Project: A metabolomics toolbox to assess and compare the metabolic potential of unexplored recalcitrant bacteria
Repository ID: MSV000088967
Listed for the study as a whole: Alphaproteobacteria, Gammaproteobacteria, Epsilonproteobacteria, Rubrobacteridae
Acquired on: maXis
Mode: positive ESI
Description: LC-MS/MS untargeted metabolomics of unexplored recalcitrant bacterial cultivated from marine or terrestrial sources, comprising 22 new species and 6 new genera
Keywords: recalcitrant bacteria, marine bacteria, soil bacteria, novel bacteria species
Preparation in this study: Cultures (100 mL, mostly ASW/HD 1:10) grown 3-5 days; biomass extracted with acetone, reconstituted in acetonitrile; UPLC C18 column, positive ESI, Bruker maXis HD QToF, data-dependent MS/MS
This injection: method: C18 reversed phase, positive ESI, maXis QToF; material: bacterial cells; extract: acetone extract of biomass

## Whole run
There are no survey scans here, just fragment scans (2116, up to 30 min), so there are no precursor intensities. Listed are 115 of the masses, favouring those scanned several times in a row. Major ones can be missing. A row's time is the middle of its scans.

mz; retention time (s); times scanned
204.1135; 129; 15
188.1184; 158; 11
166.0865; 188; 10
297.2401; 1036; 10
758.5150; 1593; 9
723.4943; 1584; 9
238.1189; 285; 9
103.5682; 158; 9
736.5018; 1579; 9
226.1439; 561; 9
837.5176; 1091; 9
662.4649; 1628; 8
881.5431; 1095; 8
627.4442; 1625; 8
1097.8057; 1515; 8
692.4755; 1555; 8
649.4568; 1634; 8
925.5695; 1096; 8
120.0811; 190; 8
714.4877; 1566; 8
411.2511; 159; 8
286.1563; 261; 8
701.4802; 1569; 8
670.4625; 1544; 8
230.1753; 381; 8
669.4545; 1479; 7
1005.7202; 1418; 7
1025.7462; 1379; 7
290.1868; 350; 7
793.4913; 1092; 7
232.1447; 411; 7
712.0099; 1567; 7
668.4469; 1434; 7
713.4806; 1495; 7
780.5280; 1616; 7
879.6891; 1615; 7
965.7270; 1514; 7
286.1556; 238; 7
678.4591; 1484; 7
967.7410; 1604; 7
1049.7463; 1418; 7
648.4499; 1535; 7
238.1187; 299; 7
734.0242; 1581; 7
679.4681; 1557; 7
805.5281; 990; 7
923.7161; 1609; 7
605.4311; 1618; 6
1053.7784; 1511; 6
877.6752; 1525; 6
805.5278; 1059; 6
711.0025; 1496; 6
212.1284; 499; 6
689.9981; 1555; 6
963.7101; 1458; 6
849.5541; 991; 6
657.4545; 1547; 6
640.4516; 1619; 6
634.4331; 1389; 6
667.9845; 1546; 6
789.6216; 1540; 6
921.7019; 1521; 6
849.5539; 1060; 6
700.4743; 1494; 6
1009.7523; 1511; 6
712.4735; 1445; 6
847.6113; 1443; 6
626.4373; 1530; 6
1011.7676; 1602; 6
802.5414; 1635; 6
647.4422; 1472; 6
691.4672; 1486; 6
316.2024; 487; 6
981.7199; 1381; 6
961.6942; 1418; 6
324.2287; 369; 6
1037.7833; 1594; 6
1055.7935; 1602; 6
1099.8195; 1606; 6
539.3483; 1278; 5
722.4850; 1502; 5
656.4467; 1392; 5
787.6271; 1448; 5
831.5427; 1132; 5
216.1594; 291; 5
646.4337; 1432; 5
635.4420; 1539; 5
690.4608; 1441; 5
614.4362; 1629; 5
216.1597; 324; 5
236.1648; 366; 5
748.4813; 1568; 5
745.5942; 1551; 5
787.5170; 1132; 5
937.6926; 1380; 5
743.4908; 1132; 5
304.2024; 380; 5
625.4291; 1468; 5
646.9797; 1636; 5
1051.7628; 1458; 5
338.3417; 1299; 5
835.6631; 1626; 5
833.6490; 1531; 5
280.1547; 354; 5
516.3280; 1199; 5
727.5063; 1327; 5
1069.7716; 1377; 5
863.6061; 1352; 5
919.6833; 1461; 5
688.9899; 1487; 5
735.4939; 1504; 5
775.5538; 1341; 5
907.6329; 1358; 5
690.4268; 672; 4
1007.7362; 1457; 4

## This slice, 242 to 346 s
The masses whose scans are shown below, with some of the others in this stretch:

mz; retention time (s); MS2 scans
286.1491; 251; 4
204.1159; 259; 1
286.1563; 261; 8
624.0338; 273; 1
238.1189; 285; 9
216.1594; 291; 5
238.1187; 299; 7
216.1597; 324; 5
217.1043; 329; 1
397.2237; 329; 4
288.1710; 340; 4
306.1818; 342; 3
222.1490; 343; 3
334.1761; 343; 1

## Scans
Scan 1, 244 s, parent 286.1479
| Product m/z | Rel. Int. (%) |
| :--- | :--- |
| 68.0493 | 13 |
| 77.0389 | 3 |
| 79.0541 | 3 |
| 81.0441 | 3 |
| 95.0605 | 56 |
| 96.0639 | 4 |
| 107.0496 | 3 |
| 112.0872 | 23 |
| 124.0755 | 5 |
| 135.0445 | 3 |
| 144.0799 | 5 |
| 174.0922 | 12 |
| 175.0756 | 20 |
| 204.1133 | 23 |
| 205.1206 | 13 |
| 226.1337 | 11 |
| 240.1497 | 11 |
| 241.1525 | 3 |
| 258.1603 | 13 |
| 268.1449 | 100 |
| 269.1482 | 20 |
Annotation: Small ions: 112.0872 C5H10N3+, 68.0493 C4H6N+.

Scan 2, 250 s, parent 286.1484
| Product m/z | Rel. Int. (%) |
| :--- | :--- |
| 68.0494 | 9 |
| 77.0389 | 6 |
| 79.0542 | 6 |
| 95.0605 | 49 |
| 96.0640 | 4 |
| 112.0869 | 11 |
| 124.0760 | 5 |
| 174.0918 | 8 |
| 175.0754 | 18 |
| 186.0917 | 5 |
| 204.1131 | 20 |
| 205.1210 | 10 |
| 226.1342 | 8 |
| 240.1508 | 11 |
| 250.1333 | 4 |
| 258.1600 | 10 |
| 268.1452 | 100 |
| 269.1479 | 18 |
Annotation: Small ions: 124.0760 C7H10NO+, 112.0869 C5H10N3+, 79.0542 C6H7+, 77.0389 C6H5+, 68.0494 C4H6N+.

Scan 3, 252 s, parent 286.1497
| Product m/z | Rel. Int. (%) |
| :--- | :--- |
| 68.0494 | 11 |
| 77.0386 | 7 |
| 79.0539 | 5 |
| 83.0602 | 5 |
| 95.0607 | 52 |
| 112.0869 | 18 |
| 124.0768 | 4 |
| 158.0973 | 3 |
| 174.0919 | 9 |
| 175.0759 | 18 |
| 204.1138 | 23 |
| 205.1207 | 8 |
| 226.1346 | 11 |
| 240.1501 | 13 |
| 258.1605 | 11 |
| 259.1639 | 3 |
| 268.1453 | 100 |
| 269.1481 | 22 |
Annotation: Small ions: 112.0869 C5H10N3+, 95.0607 C5H7N2+, 79.0539 C6H7+, 77.0386 C6H5+, 68.0494 C4H6N+.

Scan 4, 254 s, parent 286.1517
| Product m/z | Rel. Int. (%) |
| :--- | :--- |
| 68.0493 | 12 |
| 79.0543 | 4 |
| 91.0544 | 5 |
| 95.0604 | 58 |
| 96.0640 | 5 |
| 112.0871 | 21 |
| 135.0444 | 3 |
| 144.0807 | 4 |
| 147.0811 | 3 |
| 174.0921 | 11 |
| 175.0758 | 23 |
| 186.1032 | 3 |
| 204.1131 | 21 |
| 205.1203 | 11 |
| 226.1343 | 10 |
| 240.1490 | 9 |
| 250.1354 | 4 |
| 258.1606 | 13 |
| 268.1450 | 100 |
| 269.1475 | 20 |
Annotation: Small ions: 112.0871 C5H10N3+, 95.0604 C5H7N2+, 68.0493 C4H6N+.

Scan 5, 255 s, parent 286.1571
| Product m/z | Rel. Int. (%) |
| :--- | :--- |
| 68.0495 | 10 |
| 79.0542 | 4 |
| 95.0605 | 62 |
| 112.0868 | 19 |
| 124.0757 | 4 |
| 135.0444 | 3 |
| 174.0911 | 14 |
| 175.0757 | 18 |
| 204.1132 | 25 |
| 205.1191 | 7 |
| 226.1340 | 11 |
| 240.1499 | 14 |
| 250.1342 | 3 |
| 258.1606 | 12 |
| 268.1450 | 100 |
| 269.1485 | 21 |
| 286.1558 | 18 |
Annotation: Small ions: 112.0868 C5H10N3+, 95.0605 C5H7N2+, 68.0495 C4H6N+.

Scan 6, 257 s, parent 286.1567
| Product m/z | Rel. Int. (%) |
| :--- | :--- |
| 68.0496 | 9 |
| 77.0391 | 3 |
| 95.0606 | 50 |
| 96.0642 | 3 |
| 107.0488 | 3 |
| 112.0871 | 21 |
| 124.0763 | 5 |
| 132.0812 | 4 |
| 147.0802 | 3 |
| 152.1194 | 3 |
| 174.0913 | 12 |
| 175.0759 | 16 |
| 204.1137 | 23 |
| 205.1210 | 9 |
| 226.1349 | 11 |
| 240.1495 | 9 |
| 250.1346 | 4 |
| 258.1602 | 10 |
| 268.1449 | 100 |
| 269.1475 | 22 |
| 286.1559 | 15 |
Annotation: Losses from the precursor: C2H4O2 to 226.1349. Small ions: 124.0763 C7H10NO+, 112.0871 C5H10N3+, 95.0606 C5H7N2+, 68.0496 C4H6N+.

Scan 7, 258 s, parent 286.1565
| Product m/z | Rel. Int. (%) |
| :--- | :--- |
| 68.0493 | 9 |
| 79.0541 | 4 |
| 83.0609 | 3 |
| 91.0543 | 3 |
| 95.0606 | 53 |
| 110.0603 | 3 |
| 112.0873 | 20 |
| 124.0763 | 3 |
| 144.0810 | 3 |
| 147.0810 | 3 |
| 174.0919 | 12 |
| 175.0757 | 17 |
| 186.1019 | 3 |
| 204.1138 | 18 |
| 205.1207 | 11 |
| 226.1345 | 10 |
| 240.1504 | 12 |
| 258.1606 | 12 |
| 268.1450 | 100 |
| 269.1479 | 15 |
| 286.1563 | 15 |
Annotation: Best ion formula, uncertain: C16H20N3O2+. A better scan would help confirm this. Confidence 0.65.
Annotated peaks:
- 286.1563 = C16H20N3O2+ precursor
- 268.1450 = C16H18N3O+ (H2O lost)
- 258.1606 = C15H20N3O+ (CO lost)
- 240.1504 = C15H18N3+ (CH2O2 lost)
- 226.1345 = C14H16N3+ (C2H4O2 lost)
- 205.1207 = C11H15N3O+•
- 204.1138 = C11H14N3O+ (C5H6O lost)
- 175.0757 = C11H11O2+ (C5H9N3 lost)
- 174.0919 = C11H12NO+ (C5H8N2O lost)
- 112.0873 = C5H10N3+ (C11H10O2 lost)
- 95.0606 = C5H7N2+ (C11H13NO2 lost)
- 68.0493 = C4H6N+

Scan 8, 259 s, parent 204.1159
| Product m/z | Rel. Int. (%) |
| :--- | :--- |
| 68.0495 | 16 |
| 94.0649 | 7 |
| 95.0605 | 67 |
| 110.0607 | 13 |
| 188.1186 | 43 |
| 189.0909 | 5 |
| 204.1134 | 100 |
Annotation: Small ions: 68.0495 C4H6N+.

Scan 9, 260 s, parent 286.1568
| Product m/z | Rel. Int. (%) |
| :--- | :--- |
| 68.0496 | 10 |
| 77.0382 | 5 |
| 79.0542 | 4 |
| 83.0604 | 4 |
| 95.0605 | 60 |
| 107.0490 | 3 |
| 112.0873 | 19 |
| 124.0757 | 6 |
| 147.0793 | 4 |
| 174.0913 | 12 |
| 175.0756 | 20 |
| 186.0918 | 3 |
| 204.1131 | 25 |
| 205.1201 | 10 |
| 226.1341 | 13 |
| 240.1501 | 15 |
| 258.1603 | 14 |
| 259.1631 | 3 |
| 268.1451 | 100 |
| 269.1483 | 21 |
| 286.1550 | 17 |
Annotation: Losses from the precursor: H2O to 268.1451. Small ions: 124.0757 C7H10NO+, 112.0873 C5H10N3+, 95.0605 C5H7N2+, 77.0382 C6H5+, 68.0496 C4H6N+.

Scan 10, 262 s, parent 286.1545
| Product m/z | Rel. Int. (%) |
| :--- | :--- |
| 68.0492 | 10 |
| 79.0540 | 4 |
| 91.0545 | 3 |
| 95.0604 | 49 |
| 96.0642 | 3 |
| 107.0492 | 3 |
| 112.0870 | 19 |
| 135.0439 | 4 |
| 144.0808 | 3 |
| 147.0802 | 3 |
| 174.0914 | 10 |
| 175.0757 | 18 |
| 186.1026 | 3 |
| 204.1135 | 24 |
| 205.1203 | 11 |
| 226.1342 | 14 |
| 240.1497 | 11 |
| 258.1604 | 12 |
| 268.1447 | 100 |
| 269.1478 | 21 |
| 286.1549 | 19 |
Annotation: Best ion formula, uncertain: C16H20N3O2+. A better scan would help confirm this. Confidence 0.71.
Annotated peaks:
- 286.1549 = C16H20N3O2+ precursor
- 268.1447 = C16H18N3O+ (H2O lost)
- 258.1604 = C15H20N3O+ (CO lost)
- 240.1497 = C15H18N3+ (CH2O2 lost)
- 226.1342 = C14H16N3+ (C2H4O2 lost)
- 205.1203 = C11H15N3O+•
- 204.1135 = C11H14N3O+ (C5H6O lost)
- 175.0757 = C11H11O2+ (C5H9N3 lost)
- 174.0914 = C11H12NO+ (C5H8N2O lost)
- 112.0870 = C5H10N3+ (C11H10O2 lost)
- 95.0604 = C5H7N2+ (C11H13NO2 lost)
- 68.0492 = C4H6N+

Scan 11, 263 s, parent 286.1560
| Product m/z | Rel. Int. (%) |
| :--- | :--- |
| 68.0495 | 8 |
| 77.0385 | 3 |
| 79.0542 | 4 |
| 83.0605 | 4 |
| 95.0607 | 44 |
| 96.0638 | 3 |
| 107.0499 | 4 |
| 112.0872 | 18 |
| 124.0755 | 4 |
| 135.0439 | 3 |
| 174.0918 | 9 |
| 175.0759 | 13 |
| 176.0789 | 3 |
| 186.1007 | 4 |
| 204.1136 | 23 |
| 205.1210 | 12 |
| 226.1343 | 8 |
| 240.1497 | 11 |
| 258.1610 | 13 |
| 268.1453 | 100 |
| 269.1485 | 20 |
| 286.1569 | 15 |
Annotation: Best ion formula, uncertain: C16H20N3O2+. A better scan would help confirm this. Confidence 0.69.
Annotated peaks:
- 286.1569 = C16H20N3O2+ precursor
- 268.1453 = C16H18N3O+ (H2O lost)
- 258.1610 = C15H20N3O+ (CO lost)
- 240.1497 = C15H18N3+ (CH2O2 lost)
- 226.1343 = C14H16N3+ (C2H4O2 lost)
- 205.1210 = C11H15N3O+•
- 204.1136 = C11H14N3O+ (C5H6O lost)
- 175.0759 = C11H11O2+ (C5H9N3 lost)
- 174.0918 = C11H12NO+ (C5H8N2O lost)
- 124.0755 = C7H10NO+ (C9H10N2O lost)
- 112.0872 = C5H10N3+ (C11H10O2 lost)
- 95.0607 = C5H7N2+ (C11H13NO2 lost)
- 79.0542 = C6H7+
- 68.0495 = C4H6N+

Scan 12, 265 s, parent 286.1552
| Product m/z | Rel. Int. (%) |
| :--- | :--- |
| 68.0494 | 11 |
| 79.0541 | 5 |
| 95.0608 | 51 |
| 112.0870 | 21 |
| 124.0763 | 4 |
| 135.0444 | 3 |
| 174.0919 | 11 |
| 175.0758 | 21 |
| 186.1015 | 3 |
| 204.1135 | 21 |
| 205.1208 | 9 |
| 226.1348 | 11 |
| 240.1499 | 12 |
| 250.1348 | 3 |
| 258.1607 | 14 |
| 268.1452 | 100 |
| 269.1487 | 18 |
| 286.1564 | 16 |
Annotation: C16H20N3O2+ fits the precursor's mass; [M+H]+ of C16H19N3O2. Structure not assigned.
Annotated peaks:
- 286.1564 = C16H20N3O2+ precursor
- 268.1452 = C16H18N3O+ (H2O lost)
- 258.1607 = C15H20N3O+ (CO lost)
- 240.1499 = C15H18N3+ (CH2O2 lost)
- 226.1348 = C14H16N3+ (C2H4O2 lost)
- 204.1135 = C11H14N3O+ (C5H6O lost)
- 175.0758 = C11H11O2+ (C5H9N3 lost)
- 174.0919 = C11H12NO+ (C5H8N2O lost)
- 124.0763 = C7H10NO+ (C9H10N2O lost)
- 112.0870 = C5H10N3+ (C11H10O2 lost)
- 95.0608 = C5H7N2+ (C11H13NO2 lost)
- 79.0541 = C6H7+
- 68.0494 = C4H6N+

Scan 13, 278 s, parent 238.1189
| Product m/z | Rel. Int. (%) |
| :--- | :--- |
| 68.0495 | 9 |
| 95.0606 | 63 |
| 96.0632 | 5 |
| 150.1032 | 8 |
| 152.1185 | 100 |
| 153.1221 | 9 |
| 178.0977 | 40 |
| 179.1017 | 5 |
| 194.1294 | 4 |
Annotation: Best ion formula, uncertain: C11H16N3O3+. Confidence 0.77.
Annotated peaks:
- 194.1294 = C10H16N3O+ (CO2 lost)
- 178.0977 = C9H12N3O+ (C2H4O2 lost)
- 152.1185 = C8H14N3+ (C3H2O3 lost)
- 150.1032 = C8H12N3+ (C3H4O3 lost)
- 95.0606 = C5H7N2+ (C6H9NO3 lost)
- 68.0495 = C4H6N+ (C7H10N2O3 lost)

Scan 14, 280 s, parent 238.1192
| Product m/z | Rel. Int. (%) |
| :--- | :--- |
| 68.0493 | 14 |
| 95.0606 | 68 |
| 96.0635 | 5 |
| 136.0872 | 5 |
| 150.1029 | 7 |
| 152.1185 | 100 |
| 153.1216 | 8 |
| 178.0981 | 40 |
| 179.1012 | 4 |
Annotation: Best ion formula, uncertain: C11H16N3O3+. Confidence 0.77.
Annotated peaks:
- 178.0981 = C9H12N3O+ (C2H4O2 lost)
- 152.1185 = C8H14N3+ (C3H2O3 lost)
- 150.1029 = C8H12N3+ (C3H4O3 lost)
- 136.0872 = C7H10N3+ (C4H6O3 lost)
- 95.0606 = C5H7N2+ (C6H9NO3 lost)
- 68.0493 = C4H6N+ (C7H10N2O3 lost)

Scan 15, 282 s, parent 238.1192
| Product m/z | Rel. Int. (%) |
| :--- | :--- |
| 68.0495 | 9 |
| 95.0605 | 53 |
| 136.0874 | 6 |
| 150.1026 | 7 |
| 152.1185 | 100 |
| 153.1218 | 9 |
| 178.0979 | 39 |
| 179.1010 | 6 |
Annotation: Best ion formula, uncertain: C11H16N3O3+. Confidence 0.77.
Annotated peaks:
- 178.0979 = C9H12N3O+ (C2H4O2 lost)
- 152.1185 = C8H14N3+ (C3H2O3 lost)
- 150.1026 = C8H12N3+ (C3H4O3 lost)
- 136.0874 = C7H10N3+ (C4H6O3 lost)
- 95.0605 = C5H7N2+ (C6H9NO3 lost)
- 68.0495 = C4H6N+ (C7H10N2O3 lost)

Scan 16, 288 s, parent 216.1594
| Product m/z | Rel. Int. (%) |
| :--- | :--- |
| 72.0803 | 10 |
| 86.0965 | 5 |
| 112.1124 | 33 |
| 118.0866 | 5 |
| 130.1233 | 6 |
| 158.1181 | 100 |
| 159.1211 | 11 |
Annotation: C11H22NO3+; most likely C11H21NO3 as [M+H]+. No structure assigned. Confidence 0.99. Class: Carboxylic acids and derivatives.
Possible structures for C11H21NO3 [M+H]+ (probability):
- CCC(C)C(NC(C)CC(C)=O)C(=O)O 19%
- CC(=O)CC(C)NC(CC(C)C)C(=O)O 3%
- something else 78%
Annotated peaks:
- 158.1181 = C8H16NO2+ (C3H6O lost)
- 130.1233 = C7H16NO+ (C4H6O2 lost)
- 118.0866 = C5H12NO2+ (C6H10O lost)
- 112.1124 = C7H14N+ (C4H8O3 lost)
- 86.0965 = C5H12N+ (C6H10O3 lost)
- 72.0803 = C4H10N+ (C7H12O3 lost)

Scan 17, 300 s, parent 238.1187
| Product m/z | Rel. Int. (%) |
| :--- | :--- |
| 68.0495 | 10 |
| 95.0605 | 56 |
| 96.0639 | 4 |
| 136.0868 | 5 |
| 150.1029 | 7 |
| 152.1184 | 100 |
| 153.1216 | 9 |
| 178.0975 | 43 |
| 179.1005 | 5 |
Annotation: Best ion formula, uncertain: C11H16N3O3+. Confidence 0.77.
Annotated peaks:
- 178.0975 = C9H12N3O+ (C2H4O2 lost)
- 152.1184 = C8H14N3+ (C3H2O3 lost)
- 150.1029 = C8H12N3+ (C3H4O3 lost)
- 136.0868 = C7H10N3+ (C4H6O3 lost)
- 95.0605 = C5H7N2+ (C6H9NO3 lost)
- 68.0495 = C4H6N+ (C7H10N2O3 lost)

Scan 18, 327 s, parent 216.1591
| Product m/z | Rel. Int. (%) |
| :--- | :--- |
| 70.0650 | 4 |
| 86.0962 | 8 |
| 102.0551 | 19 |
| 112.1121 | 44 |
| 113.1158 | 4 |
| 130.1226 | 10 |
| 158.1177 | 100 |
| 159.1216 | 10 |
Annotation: C11H22NO3+; most likely C11H21NO3 as [M+H]+. No structure assigned. Confidence 0.99. Class: Carboxylic acids and derivatives.
Possible structures for C11H21NO3 [M+H]+ (probability):
- CCC(C)C(NC(C)CC(C)=O)C(=O)O 19%
- CC(=O)CC(C)NC(CC(C)C)C(=O)O 3%
- something else 78%
Annotated peaks:
- 158.1177 = C8H16NO2+ (C3H6O lost)
- 130.1226 = C7H16NO+ (C4H6O2 lost)
- 112.1121 = C7H14N+ (C4H8O3 lost)
- 102.0551 = C4H8NO2+ (C7H14O lost)
- 86.0962 = C5H12N+ (C6H10O3 lost)

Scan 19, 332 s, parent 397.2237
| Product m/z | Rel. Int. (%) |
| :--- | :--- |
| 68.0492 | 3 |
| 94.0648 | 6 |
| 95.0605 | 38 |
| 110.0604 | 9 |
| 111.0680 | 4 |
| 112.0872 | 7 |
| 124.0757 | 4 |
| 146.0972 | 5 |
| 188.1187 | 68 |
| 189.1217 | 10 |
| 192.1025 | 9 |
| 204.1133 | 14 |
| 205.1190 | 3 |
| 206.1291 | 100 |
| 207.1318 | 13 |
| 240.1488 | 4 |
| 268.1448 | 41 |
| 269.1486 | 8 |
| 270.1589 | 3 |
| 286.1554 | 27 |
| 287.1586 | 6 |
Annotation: Best ion formula, uncertain: C22H29N4O3+. Confidence 0.53.
Annotated peaks:
- 286.1554 = C16H20N3O2+ (C6H9NO lost)
- 268.1448 = C16H18N3O+ (C6H11NO2 lost)
- 240.1488 = C15H18N3+ (C7H11NO3 lost)
- 206.1291 = C11H16N3O+ (C11H13NO2 lost)
- 204.1133 = C11H14N3O+ (C11H15NO2 lost)
- 192.1025 = C11H14NO2+
- 188.1187 = C11H14N3+
- 146.0972 = C10H12N+
- 124.0757 = C7H10NO+
- 112.0872 = C5H10N3+
- 110.0604 = C6H8NO+
- 95.0605 = C5H7N2+
- 94.0648 = C6H8N+

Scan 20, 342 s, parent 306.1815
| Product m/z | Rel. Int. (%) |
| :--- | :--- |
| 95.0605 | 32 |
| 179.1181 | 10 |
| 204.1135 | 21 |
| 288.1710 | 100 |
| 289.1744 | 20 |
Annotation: Best ion formula, uncertain: C16H24N3O3+. Confidence 0.51.
Annotated peaks:
- 288.1710 = C16H22N3O2+ (H2O lost)
- 204.1135 = C11H14N3O+ (C5H10O2 lost)
- 179.1181 = C10H15N2O+ (C6H9NO2 lost)
- 95.0605 = C5H7N2+

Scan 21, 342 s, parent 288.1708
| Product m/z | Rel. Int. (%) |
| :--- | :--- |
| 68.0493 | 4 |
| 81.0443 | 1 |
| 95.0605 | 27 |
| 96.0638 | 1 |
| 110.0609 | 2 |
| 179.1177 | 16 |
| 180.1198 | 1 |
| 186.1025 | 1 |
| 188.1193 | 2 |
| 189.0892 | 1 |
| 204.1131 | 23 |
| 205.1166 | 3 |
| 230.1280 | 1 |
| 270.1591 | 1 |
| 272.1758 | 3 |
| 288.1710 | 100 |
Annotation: The ion is C16H22N3O2+. Confidence 0.99.
Annotated peaks:
- 288.1710 = C16H22N3O2+ precursor
- 204.1131 = C11H14N3O+ (C5H8O lost)
- 179.1177 = C10H15N2O+ (C6H7NO lost)
- 110.0609 = C6H8NO+ (C10H14N2O lost)
- 95.0605 = C5H7N2+ (C11H15NO2 lost)
- 81.0443 = C4H5N2+
- 68.0493 = C4H6N+

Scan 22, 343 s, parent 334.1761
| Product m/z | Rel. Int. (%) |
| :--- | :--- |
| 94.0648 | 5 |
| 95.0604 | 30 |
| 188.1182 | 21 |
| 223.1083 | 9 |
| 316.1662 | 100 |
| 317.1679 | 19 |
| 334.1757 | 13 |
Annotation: C17H24N3O4+; most likely C17H23N3O4 as [M+H]+. No structure assigned. Confidence 0.71.
Annotated peaks:
- 334.1757 = C17H24N3O4+ precursor
- 316.1662 = C17H22N3O3+ (H2O lost)
- 223.1083 = C11H15N2O3+ (C6H9NO lost)
- 188.1182 = C11H14N3+ (C6H10O4 lost)
- 95.0604 = C5H7N2+
- 94.0648 = C6H8N+

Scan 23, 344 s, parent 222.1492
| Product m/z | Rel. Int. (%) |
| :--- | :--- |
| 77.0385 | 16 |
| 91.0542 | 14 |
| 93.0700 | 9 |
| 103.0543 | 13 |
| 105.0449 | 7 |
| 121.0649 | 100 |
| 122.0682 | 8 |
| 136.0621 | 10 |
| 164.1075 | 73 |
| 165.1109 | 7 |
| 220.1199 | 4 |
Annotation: The ion is C13H20NO2+. Confidence 1.00.
Annotated peaks:
- 164.1075 = C10H14NO+ (C3H6O lost)
- 121.0649 = C8H9O+ (C5H11NO lost)
- 103.0543 = C8H7+ (C5H13NO2 lost)
- 93.0700 = C7H9+ (C6H11NO2 lost)
- 91.0542 = C7H7+ (C6H13NO2 lost)
- 77.0385 = C6H5+ (C7H15NO2 lost)

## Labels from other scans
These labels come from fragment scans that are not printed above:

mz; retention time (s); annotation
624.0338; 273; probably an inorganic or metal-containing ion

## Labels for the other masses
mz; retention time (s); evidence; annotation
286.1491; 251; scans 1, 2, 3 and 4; no label
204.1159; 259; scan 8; no label
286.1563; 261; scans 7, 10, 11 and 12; probably C16H19N3O2 [M+H]+
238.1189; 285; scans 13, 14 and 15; tentatively C11H16N3O3+
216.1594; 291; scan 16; probably C11H21NO3 [M+H]+
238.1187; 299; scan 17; tentatively C11H16N3O3+
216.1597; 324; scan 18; probably C11H21NO3 [M+H]+
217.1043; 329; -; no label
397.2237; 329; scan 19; tentatively C22H29N4O3+
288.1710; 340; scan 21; C16H22N3O2+
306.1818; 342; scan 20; tentatively C16H24N3O3+
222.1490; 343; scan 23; C13H20NO2+
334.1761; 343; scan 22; probably C17H23N3O4 [M+H]+